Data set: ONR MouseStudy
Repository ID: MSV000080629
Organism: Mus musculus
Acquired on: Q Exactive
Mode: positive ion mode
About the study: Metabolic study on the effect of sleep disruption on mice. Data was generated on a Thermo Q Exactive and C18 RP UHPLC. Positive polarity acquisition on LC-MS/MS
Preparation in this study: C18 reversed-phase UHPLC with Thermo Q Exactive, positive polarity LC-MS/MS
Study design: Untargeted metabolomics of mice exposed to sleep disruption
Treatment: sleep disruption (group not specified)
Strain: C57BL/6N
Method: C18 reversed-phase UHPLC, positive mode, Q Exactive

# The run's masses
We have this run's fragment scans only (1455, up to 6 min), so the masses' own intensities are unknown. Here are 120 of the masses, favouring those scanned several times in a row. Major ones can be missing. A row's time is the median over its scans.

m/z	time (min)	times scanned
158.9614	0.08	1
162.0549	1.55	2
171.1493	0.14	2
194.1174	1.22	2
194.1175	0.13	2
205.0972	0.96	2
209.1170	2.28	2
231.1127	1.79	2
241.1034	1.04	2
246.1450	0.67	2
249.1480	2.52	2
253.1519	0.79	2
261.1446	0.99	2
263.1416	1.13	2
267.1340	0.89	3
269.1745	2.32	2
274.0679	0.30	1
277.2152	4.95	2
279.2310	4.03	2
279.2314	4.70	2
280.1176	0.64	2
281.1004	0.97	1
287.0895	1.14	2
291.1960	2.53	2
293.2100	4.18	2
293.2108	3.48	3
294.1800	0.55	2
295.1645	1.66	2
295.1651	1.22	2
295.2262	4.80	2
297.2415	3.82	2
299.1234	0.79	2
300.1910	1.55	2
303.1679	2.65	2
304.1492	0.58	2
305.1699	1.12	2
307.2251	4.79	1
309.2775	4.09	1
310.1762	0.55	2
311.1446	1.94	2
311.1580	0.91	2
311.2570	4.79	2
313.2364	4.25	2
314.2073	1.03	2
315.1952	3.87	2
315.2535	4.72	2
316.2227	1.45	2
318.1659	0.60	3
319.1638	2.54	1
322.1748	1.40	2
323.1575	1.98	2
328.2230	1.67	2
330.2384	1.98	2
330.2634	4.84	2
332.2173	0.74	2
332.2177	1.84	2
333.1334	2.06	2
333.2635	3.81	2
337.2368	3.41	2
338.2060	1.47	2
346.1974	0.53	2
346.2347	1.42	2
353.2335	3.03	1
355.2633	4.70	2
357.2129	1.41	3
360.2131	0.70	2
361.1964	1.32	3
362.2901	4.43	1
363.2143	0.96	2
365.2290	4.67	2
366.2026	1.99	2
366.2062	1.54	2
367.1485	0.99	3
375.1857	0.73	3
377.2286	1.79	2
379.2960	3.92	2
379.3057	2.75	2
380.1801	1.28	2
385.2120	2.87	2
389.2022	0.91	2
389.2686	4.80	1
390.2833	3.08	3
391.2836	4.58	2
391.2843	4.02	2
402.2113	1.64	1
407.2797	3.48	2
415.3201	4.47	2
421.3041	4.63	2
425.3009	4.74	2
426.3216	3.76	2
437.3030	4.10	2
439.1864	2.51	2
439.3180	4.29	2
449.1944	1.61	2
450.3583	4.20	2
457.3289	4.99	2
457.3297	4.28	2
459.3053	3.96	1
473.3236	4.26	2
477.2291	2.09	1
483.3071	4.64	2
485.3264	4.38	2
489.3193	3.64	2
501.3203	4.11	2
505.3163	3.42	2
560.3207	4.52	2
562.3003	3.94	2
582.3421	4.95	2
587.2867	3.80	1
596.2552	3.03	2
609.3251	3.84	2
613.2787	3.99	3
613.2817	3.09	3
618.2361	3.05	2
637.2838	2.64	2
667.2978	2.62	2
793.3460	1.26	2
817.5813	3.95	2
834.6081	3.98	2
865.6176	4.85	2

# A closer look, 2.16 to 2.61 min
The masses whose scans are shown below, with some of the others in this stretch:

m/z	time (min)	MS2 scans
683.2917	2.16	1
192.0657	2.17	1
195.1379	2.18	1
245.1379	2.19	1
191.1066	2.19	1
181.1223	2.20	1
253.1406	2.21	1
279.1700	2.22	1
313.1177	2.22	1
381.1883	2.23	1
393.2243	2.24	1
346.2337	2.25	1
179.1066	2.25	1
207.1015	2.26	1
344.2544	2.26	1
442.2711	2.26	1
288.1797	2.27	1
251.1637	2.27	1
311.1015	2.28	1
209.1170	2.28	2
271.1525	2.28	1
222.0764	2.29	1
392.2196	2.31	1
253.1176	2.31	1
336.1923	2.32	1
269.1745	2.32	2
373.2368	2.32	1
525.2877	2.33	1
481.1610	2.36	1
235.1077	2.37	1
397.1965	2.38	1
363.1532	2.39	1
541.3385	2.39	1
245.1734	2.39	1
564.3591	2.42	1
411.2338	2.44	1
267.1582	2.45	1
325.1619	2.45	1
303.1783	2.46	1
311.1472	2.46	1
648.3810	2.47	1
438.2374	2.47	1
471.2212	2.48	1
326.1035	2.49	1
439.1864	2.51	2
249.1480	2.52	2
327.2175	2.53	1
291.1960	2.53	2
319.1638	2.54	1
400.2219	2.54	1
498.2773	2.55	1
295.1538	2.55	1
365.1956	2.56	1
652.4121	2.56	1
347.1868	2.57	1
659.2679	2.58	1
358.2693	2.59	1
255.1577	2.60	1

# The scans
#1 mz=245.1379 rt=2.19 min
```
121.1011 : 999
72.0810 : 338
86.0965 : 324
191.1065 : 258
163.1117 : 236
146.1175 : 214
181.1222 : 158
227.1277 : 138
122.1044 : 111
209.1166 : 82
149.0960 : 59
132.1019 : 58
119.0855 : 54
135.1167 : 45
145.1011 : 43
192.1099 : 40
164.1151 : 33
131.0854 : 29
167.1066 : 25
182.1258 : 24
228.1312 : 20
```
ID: Losses from the precursor: H2O to 227.1277, 3 H2O to 191.1065, CH2O2 + H2O to 181.1222. Fragments with one fitting formula: 86.0965 C5H12N+, 72.0810 C4H10N+. Often a marker: 86.0965 (leucine or isoleucine immonium); isomers are possible.

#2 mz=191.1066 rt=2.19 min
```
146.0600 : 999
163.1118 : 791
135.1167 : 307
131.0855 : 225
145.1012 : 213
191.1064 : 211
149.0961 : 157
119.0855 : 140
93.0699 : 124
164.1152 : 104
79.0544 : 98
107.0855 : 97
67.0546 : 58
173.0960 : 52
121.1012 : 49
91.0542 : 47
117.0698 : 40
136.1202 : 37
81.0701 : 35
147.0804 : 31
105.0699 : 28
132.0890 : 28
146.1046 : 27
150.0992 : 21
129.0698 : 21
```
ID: Composition C12H15O2+; not identified further. (p = 0.99).
Fragment ions: 67.0546 C5H7+; 79.0544 C6H7+; 91.0542 C7H7+; 93.0699 C7H9+ (C5H6O2 lost); 107.0855 C8H11+ (C4H4O2 lost); 119.0855 C9H11+ (C3H4O2 lost); 131.0855 C10H11+ (C2H4O2 lost); 135.1167 C10H15+ (C2O2 lost); 145.1012 C11H13+ (CH2O2 lost); 149.0961 C10H13O+ (C2H2O lost); 163.1118 C11H15O+ (CO lost); 173.0960 C12H13O+ (H2O lost); 191.1064 C12H15O2+ (precursor)

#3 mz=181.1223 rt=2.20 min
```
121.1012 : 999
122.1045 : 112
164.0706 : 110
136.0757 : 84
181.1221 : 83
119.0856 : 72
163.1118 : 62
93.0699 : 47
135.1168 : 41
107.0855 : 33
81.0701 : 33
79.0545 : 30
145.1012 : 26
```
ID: Ion C11H17O2+, likely [M+H]+ of C11H16O2; structure open. (p = 0.88).
Fragment ions: 93.0699 C7H9+ (C4H8O2 lost); 119.0856 C9H11+ (C2H6O2 lost); 135.1168 C10H15+ (CH2O2 lost); 163.1118 C11H15O+ (H2O lost); 181.1221 C11H17O2+ (precursor)

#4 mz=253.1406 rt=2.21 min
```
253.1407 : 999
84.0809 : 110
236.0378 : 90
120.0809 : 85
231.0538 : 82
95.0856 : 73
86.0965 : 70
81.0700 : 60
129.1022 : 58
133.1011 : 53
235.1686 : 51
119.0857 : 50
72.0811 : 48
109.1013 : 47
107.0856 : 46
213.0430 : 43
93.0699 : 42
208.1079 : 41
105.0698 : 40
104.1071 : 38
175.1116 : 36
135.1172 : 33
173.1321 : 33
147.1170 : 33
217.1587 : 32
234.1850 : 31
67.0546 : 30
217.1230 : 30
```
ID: Fragments with one fitting formula: 120.0809 C8H10N+, 109.1013 C8H13+, 104.1071 C5H14NO+, 95.0856 C7H11+, 86.0965 C5H12N+, 84.0809 C5H10N+, 81.0700 C6H9+, 72.0811 C4H10N+, 67.0546 C5H7+. Often a marker: 120.0809 (phenylalanine immonium), 104.1071 (choline), 86.0965 (leucine or isoleucine immonium); isomers are possible.

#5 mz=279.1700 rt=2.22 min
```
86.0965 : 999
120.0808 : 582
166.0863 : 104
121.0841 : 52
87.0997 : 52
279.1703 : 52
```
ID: Tentatively H-Leu-Phe-OH, CC(C)CC(N)C(=O)NC(Cc1ccccc1)C(=O)O or a related isomer (C15H22N2O3, [M+H]+). (p = 0.53).
Fragment ions: 86.0965 C5H12N+; 120.0808 C8H10N+; 166.0863 C9H12NO2+; 279.1703 C15H23N2O3+ (precursor)

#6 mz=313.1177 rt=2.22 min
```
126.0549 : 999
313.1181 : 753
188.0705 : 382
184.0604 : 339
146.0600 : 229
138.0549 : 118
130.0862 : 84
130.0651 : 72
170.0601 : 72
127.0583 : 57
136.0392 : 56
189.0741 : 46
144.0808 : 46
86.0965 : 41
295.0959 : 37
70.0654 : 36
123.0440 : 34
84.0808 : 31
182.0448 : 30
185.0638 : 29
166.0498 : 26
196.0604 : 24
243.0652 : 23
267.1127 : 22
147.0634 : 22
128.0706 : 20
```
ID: Tentatively Calipyridone C, Cc1cc(O)cc(=O)n1C(Cc1c[nH]c2ccccc12)C(=O)O (C17H16N2O4, [M+H]+). (p = 0.51).
Fragment ions: 126.0549 C6H8NO2+; 130.0651 C9H8N+; 136.0392 C7H6NO2+; 138.0549 C7H8NO2+; 144.0808 C10H10N+; 146.0600 C9H8NO+; 170.0601 C11H8NO+; 184.0604 C8H10NO4+; 188.0705 C11H10NO2+; 313.1181 C17H17N2O4+ (precursor)
Possible structures for C17H16N2O4 [M+H]+ (probability): 0.51 Calipyridone C, Cc1cc(O)cc(=O)n1C(Cc1c[nH]c2ccccc12)C(=O)O; 0.03 2-(2,6-dihydroxyanilino)-3-(1H-indol-3-yl)propanoic acid, O=C(O)C(Cc1c[nH]c2ccccc12)Nc1c(O)cccc1O; 0.46 none of these

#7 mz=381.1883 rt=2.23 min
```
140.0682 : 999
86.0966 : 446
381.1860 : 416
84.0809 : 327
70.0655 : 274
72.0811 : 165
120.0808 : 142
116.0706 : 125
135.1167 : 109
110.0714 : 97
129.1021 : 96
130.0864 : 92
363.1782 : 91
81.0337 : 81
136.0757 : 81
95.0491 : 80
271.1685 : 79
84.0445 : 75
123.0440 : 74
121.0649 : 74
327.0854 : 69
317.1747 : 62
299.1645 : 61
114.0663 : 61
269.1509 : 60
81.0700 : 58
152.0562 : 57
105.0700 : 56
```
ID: Fragments with one fitting formula: 135.1167 C10H15+, 120.0808 C8H10N+, 116.0706 C5H10NO2+, 105.0700 C8H9+, 86.0966 C5H12N+, 84.0809 C5H10N+, 84.0445 C4H6NO+, 81.0700 C6H9+, 72.0811 C4H10N+, 70.0655 C4H8N+. Often a marker: 86.0966 (leucine or isoleucine immonium), 84.0809 (lysine or pipecolate immonium), 70.0655 (proline immonium); isomers are possible.

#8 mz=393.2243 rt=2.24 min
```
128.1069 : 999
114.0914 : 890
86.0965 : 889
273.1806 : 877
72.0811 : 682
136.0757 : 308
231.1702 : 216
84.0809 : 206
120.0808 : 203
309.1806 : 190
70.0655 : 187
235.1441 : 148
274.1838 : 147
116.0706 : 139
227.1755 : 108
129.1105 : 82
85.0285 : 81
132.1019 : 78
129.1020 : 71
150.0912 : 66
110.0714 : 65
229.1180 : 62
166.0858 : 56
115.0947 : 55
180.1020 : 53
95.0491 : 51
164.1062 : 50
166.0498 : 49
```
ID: Ion C17H33N2O8+, likely [M+H]+ of C17H32N2O8; structure open. (p = 0.84).
Fragment ions: 70.0655 C4H8N+; 72.0811 C4H10N+; 84.0809 C5H10N+; 85.0285 C4H5O2+; 86.0965 C5H12N+; 95.0491 C6H7O+; 114.0914 C6H12NO+; 116.0706 C5H10NO2+; 120.0808 C8H10N+; 128.1069 C7H14NO+; 129.1020 C6H13N2O+; 132.1019 C6H14NO2+; 136.0757 C8H10NO+; 150.0912 C9H12NO+; 164.1062 C10H14NO+; 166.0498 C8H8NO3+; 166.0858 C9H12NO2+; 180.1020 C10H14NO2+; 227.1755 C12H23N2O2+; 229.1180 C10H17N2O4+; 231.1702 C11H23N2O3+; 273.1806 C13H25N2O4+; 309.1806 C16H25N2O4+

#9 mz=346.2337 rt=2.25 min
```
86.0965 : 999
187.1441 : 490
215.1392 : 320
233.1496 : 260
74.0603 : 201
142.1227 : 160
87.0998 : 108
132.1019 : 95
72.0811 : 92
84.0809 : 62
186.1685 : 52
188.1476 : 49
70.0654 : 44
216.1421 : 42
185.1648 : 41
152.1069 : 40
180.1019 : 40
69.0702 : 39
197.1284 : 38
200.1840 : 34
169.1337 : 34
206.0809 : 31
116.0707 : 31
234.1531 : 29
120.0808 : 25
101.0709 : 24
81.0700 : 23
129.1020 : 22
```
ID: Ion C16H32N3O5+, likely [M+H]+ of C16H31N3O5; structure open. (p = 0.96).
Fragment ions: 70.0654 C4H8N+; 72.0811 C4H10N+; 74.0603 C3H8NO+; 84.0809 C5H10N+; 86.0965 C5H12N+; 132.1019 C6H14NO2+; 142.1227 C8H16NO+; 152.1069 C9H14NO+; 180.1019 C10H14NO2+; 185.1648 C10H21N2O+; 187.1441 C9H19N2O2+; 215.1392 C10H19N2O3+; 233.1496 C10H21N2O4+
Possible structures for C16H31N3O5 [M+H]+ (probability): 0.13 Thr-Ile-Ile, CCC(C)C(NC(=O)C(NC(=O)C(N)C(C)O)C(C)CC)C(=O)O; 0.07 Thr-Ile-Leu, CCC(C)C(NC(=O)C(N)C(C)O)C(=O)NC(CC(C)C)C(=O)O; 0.05 Thr-Leu-Ile, CCC(C)C(NC(=O)C(CC(C)C)NC(=O)C(N)C(C)O)C(=O)O; 0.75 none of these

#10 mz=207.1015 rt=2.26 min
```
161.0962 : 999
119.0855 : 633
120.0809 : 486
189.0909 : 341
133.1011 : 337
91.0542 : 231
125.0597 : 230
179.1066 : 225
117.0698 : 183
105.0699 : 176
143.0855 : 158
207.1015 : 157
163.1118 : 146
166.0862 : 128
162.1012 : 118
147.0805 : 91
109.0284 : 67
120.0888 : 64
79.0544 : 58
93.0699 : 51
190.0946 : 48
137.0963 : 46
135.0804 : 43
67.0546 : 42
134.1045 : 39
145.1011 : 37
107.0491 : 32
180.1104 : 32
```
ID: Losses from the precursor: H2O to 189.0909, CO to 179.1066, CH2O2 to 161.0962, CH2O2 + H2O to 143.0855. Fragments with one fitting formula: 143.0855 C11H11+, 119.0855 C9H11+, 117.0698 C9H9+, 105.0699 C8H9+, 93.0699 C7H9+, 91.0542 C7H7+, 79.0544 C6H7+. Often a marker: 91.0542 (benzyl or tropylium); isomers are possible.

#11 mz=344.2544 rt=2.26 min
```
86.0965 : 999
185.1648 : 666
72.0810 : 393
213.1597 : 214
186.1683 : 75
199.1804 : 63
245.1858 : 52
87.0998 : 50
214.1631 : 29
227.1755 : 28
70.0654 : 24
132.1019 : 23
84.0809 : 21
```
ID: Ion C17H34N3O4+, likely [M+H]+ of C17H33N3O4; structure open. (p = 0.99).
Fragment ions: 72.0810 C4H10N+; 86.0965 C5H12N+; 185.1648 C10H21N2O+; 199.1804 C11H23N2O+; 213.1597 C11H21N2O2+; 245.1858 C12H25N2O3+ (C5H9NO lost)
Possible structures for C17H33N3O4 [M+H]+ (probability): 0.06 Val-Ile-Ile, CCC(C)C(NC(=O)C(NC(=O)C(N)C(C)C)C(C)CC)C(=O)O; 0.04 Val-Ile-Leu, CCC(C)C(NC(=O)C(N)C(C)C)C(=O)NC(CC(C)C)C(=O)O; 0.03 Val-Leu-Ile, CCC(C)C(NC(=O)C(CC(C)C)NC(=O)C(N)C(C)C)C(=O)O; 0.87 none of these

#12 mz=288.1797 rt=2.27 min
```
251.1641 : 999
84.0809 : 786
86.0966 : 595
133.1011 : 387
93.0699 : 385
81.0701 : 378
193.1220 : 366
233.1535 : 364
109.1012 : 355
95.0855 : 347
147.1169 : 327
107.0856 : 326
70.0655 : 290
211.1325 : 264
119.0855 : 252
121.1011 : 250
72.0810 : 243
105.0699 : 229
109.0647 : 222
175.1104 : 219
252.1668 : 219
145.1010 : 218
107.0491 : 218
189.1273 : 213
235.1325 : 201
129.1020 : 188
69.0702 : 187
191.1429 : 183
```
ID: Ion formula probably C14H26NO5+. (p = 0.78).
Fragment ions: 69.0702 C5H9+; 81.0701 C6H9+; 93.0699 C7H9+; 95.0855 C7H11+; 105.0699 C8H9+; 107.0491 C7H7O+; 107.0856 C8H11+; 109.0647 C7H9O+; 109.1012 C8H13+; 119.0855 C9H11+; 145.1010 C11H13+; 147.1169 C11H15+; 189.1273 C13H17O+; 191.1429 C13H19O+; 193.1220 C12H17O2+; 211.1325 C12H19O3+ (C2H7NO2 lost); 235.1325 C14H19O3+ (2 H2O + NH3 lost)

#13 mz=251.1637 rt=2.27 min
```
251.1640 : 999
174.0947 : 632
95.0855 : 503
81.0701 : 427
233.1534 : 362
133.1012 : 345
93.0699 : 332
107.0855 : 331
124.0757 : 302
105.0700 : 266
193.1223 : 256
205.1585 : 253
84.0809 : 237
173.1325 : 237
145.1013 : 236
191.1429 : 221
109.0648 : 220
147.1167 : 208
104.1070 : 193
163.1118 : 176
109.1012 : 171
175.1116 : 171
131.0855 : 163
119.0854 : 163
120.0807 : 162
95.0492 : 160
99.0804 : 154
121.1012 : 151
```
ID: Losses from the precursor: H2O to 233.1534, CH2O2 to 205.1585, C2H4O2 to 191.1429. Fragments with one fitting formula: 173.1325 C13H17+, 147.1167 C11H15+, 145.1013 C11H13+, 131.0855 C10H11+, 119.0854 C9H11+, 109.1012 C8H13+, 107.0855 C8H11+, 105.0700 C8H9+, 104.1070 C5H14NO+, 95.0855 C7H11+, 93.0699 C7H9+, 84.0809 C5H10N+, 81.0701 C6H9+. Often a marker: 104.1070 (choline), 84.0809 (lysine or pipecolate immonium); isomers are possible.

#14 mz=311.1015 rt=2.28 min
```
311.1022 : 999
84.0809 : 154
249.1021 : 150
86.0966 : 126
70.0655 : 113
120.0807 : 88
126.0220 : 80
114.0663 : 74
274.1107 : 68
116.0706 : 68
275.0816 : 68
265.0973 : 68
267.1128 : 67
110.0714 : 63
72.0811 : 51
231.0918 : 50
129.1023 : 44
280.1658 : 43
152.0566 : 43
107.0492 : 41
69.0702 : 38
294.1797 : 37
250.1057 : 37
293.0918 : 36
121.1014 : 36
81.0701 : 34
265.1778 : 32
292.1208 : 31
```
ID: Tentative formulas, best first: C17H15N2O4+ 0.83. The first would be C17H14N2O4 as [M+H]+. Assuming C17H15N2O4+: peaks explained: 293.0918 C17H13N2O3+, 275.0816 C17H11N2O2+, 267.1128 C16H15N2O2+, 265.0973 C16H13N2O2+, 249.1021 C16H13N2O+, 231.0918 C16H11N2+, 120.0807 C8H10N+, 107.0492 C7H7O+, 81.0701 C6H9+, 70.0655 C4H8N+, 69.0702 C5H9+. Losses from the precursor: H2O to 293.0918, 2 H2O to 275.0816, CO2 to 267.1128, CH2O2 to 265.0973.

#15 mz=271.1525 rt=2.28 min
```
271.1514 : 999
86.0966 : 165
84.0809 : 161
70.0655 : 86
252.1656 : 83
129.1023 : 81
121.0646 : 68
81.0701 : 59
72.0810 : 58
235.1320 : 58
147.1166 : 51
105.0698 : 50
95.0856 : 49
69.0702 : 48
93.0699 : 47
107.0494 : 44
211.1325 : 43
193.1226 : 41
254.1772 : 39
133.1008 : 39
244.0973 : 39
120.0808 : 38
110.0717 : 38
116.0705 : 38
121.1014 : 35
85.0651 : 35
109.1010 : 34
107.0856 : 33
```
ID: Losses from the precursor: 2 H2O to 235.1320, C2H4O2 to 211.1325, C6H10O5 to 109.1010. Fragments with one fitting formula: 147.1166 C11H15+, 120.0808 C8H10N+, 109.1010 C8H13+, 107.0856 C8H11+, 107.0494 C7H7O+, 105.0698 C8H9+, 95.0856 C7H11+, 93.0699 C7H9+, 86.0966 C5H12N+, 85.0651 C5H9O+, 84.0809 C5H10N+, 81.0701 C6H9+, 72.0810 C4H10N+, 70.0655 C4H8N+, 69.0702 C5H9+. Often a marker: 120.0808 (phenylalanine immonium), 86.0966 (leucine or isoleucine immonium), 84.0809 (lysine or pipecolate immonium); isomers are possible.

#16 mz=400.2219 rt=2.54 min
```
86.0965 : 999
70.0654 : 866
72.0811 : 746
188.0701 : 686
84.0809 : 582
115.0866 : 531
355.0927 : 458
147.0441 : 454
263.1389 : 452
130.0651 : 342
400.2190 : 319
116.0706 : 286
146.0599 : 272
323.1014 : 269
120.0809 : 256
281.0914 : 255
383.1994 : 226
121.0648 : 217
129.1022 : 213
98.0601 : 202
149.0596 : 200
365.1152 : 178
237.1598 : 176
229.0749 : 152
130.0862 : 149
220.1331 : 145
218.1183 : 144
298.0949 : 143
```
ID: Ion C20H31N3NaO4+, likely [M+Na]+ of C20H31N3O4; structure open. A better scan would help confirm this. (p = 0.71).
Fragment ions: 70.0654 C4H8N+; 72.0811 C4H10N+; 84.0809 C5H10N+; 86.0965 C5H12N+; 98.0601 C5H8NO+; 115.0866 C5H11N2O+; 116.0706 C5H10NO2+; 120.0809 C8H10N+; 121.0648 C8H9O+; 129.1022 C6H13N2O+; 130.0651 C9H8N+; 130.0862 C6H12NO2+; 146.0599 C9H8NO+; 147.0441 C9H7O2+; 149.0596 C9H9O2+; 188.0701 C11H10NO2+; 218.1183 C13H16NO2+; 220.1331 C13H18NO2+; 400.2190 C20H31N3NaO4+ (precursor)

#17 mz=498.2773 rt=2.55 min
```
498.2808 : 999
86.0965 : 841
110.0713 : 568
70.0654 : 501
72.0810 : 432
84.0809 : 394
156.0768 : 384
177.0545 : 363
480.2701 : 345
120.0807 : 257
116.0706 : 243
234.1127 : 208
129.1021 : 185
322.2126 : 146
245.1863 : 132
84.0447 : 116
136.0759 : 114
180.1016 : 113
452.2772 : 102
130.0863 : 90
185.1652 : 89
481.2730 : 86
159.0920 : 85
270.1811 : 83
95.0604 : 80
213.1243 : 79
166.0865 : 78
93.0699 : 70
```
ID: Tentative formulas, best first: C24H40N3O8+ 0.19; C28H40N3O3S+ 0.12. Fragments with one fitting formula: 120.0807 C8H10N+, 116.0706 C5H10NO2+, 95.0604 C5H7N2+, 93.0699 C7H9+, 86.0965 C5H12N+, 84.0809 C5H10N+, 84.0447 C4H6NO+, 72.0810 C4H10N+, 70.0654 C4H8N+. Often a marker: 120.0807 (phenylalanine immonium), 86.0965 (leucine or isoleucine immonium), 84.0809 (lysine or pipecolate immonium); isomers are possible.

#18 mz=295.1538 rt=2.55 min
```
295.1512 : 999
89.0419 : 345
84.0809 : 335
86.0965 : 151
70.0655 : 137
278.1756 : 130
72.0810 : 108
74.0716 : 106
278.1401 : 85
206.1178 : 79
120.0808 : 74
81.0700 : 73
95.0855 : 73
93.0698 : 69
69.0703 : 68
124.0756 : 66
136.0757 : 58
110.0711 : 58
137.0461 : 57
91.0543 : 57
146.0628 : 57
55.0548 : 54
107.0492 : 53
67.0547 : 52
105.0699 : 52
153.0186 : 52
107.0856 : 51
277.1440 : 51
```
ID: Tentative formulas, best first: C9H23N6O3S+ 0.30. Losses from the precursor: H2O to 277.1440. Fragments with one fitting formula: 120.0808 C8H10N+, 107.0856 C8H11+, 105.0699 C8H9+, 95.0855 C7H11+, 93.0698 C7H9+, 91.0543 C7H7+, 86.0965 C5H12N+, 84.0809 C5H10N+, 81.0700 C6H9+, 74.0716 C2H8N3+, 72.0810 C4H10N+, 70.0655 C4H8N+, 69.0703 C5H9+, 67.0547 C5H7+, 55.0548 C4H7+. Often a marker: 120.0808 (phenylalanine immonium), 91.0543 (benzyl or tropylium), 86.0965 (leucine or isoleucine immonium); isomers are possible.

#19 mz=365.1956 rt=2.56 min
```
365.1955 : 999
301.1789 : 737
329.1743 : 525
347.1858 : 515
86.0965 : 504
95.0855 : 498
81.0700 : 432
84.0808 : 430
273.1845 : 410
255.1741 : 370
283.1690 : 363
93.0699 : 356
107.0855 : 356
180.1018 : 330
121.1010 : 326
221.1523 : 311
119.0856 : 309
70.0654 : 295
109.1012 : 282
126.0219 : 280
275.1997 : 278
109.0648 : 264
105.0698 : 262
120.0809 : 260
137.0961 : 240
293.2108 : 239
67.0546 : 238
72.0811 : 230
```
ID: Tentative formulas, best first: C21H25N4O2+ 0.18. Losses from the precursor: H2O to 347.1858, 2 H2O to 329.1743, CH2O2 + H2O to 301.1789. Fragments with one fitting formula: 120.0809 C8H10N+, 119.0856 C9H11+, 109.1012 C8H13+, 107.0855 C8H11+, 105.0698 C8H9+, 95.0855 C7H11+, 93.0699 C7H9+, 86.0965 C5H12N+, 84.0808 C5H10N+, 81.0700 C6H9+, 72.0811 C4H10N+, 70.0654 C4H8N+, 67.0546 C5H7+. Often a marker: 120.0809 (phenylalanine immonium), 86.0965 (leucine or isoleucine immonium), 84.0808 (lysine or pipecolate immonium); isomers are possible.

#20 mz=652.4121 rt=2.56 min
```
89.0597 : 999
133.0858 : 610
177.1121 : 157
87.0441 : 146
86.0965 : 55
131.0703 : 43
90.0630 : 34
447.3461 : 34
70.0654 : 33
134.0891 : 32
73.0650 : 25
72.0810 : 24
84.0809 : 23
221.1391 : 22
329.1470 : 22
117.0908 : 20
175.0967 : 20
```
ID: Ion formula probably C28H62NO15+. (p = 0.90).
Fragment ions: 87.0441 C4H7O2+; 89.0597 C4H9O2+; 131.0703 C6H11O3+; 177.1121 C8H17O4+

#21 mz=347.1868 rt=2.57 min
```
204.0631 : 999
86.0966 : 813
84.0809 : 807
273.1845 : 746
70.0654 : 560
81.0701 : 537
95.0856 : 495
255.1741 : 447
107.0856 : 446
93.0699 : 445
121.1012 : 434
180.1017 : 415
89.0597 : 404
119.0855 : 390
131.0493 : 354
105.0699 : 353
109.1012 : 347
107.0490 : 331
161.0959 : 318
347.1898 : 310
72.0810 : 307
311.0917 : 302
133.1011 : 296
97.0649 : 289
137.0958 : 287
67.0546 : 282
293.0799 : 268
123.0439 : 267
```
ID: Fragments with one fitting formula: 119.0855 C9H11+, 109.1012 C8H13+, 107.0856 C8H11+, 105.0699 C8H9+, 95.0856 C7H11+, 93.0699 C7H9+, 89.0597 C4H9O2+, 86.0966 C5H12N+, 84.0809 C5H10N+, 81.0701 C6H9+, 72.0810 C4H10N+, 70.0654 C4H8N+, 67.0546 C5H7+. Often a marker: 89.0597 (polyethylene glycol unit), 86.0966 (leucine or isoleucine immonium), 84.0809 (lysine or pipecolate immonium); isomers are possible.

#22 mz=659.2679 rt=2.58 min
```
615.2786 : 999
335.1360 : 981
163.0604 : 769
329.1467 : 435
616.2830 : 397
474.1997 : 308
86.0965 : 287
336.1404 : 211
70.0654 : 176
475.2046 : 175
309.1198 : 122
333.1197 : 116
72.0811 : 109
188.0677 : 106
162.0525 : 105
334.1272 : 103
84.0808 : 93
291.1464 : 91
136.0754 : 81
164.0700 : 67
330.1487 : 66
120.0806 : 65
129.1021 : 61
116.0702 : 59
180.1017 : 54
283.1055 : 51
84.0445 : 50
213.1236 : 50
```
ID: Ion formula probably C33H40N4NaO9+. (p = 0.74).
Fragment ions: 70.0654 C4H8N+; 72.0811 C4H10N+; 84.0445 C4H6NO+; 84.0808 C5H10N+; 86.0965 C5H12N+; 116.0702 C5H10NO2+; 120.0806 C8H10N+; 129.1021 C6H13N2O+; 136.0754 C8H10NO+; 162.0525 C7H9NNaO2+; 164.0700 C9H10NO2+; 180.1017 C10H14NO2+; 615.2786 C32H40N4NaO7+ (CO2 lost)

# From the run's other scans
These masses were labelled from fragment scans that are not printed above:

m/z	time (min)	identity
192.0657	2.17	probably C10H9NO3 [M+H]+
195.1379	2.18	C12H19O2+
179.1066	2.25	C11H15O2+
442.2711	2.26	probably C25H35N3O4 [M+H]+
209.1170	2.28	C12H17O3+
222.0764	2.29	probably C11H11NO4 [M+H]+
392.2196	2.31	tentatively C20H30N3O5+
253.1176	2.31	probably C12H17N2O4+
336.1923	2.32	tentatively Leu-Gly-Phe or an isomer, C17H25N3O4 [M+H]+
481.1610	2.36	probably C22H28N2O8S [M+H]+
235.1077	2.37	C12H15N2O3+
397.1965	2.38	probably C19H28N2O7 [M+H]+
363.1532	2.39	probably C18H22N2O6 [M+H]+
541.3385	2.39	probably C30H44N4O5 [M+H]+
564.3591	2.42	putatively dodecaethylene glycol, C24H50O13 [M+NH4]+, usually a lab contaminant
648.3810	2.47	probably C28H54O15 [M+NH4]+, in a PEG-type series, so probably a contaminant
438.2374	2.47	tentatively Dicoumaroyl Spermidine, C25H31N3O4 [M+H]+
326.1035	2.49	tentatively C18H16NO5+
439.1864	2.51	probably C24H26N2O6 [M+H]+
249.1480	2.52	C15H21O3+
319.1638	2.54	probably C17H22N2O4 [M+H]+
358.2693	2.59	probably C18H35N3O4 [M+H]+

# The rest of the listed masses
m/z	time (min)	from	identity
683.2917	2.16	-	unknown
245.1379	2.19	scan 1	unknown
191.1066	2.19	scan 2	C12H15O2+
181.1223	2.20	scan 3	probably C11H16O2 [M+H]+
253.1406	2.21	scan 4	unknown
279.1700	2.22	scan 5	tentatively H-Leu-Phe-OH or an isomer, C15H22N2O3 [M+H]+
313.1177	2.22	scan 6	tentatively Calipyridone C, C17H16N2O4 [M+H]+
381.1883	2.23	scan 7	unknown
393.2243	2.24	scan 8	probably C17H32N2O8 [M+H]+
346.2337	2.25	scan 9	probably C16H31N3O5 [M+H]+
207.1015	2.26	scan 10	unknown
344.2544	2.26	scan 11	probably C17H33N3O4 [M+H]+
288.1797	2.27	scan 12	tentatively C14H26NO5+
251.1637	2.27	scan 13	unknown
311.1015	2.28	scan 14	unknown
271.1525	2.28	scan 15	unknown
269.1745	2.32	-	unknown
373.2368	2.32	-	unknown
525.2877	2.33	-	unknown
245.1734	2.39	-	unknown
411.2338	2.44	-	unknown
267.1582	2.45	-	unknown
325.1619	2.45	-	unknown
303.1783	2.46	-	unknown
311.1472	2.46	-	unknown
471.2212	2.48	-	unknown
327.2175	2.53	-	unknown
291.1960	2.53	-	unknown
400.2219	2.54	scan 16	probably C20H31N3O4 [M+Na]+
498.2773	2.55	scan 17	unknown
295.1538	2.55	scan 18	unknown
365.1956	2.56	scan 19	unknown
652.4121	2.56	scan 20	tentatively C28H62NO15+, in a PEG-type series, so probably a contaminant
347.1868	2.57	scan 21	unknown
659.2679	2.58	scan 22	tentatively C33H40N4NaO9+
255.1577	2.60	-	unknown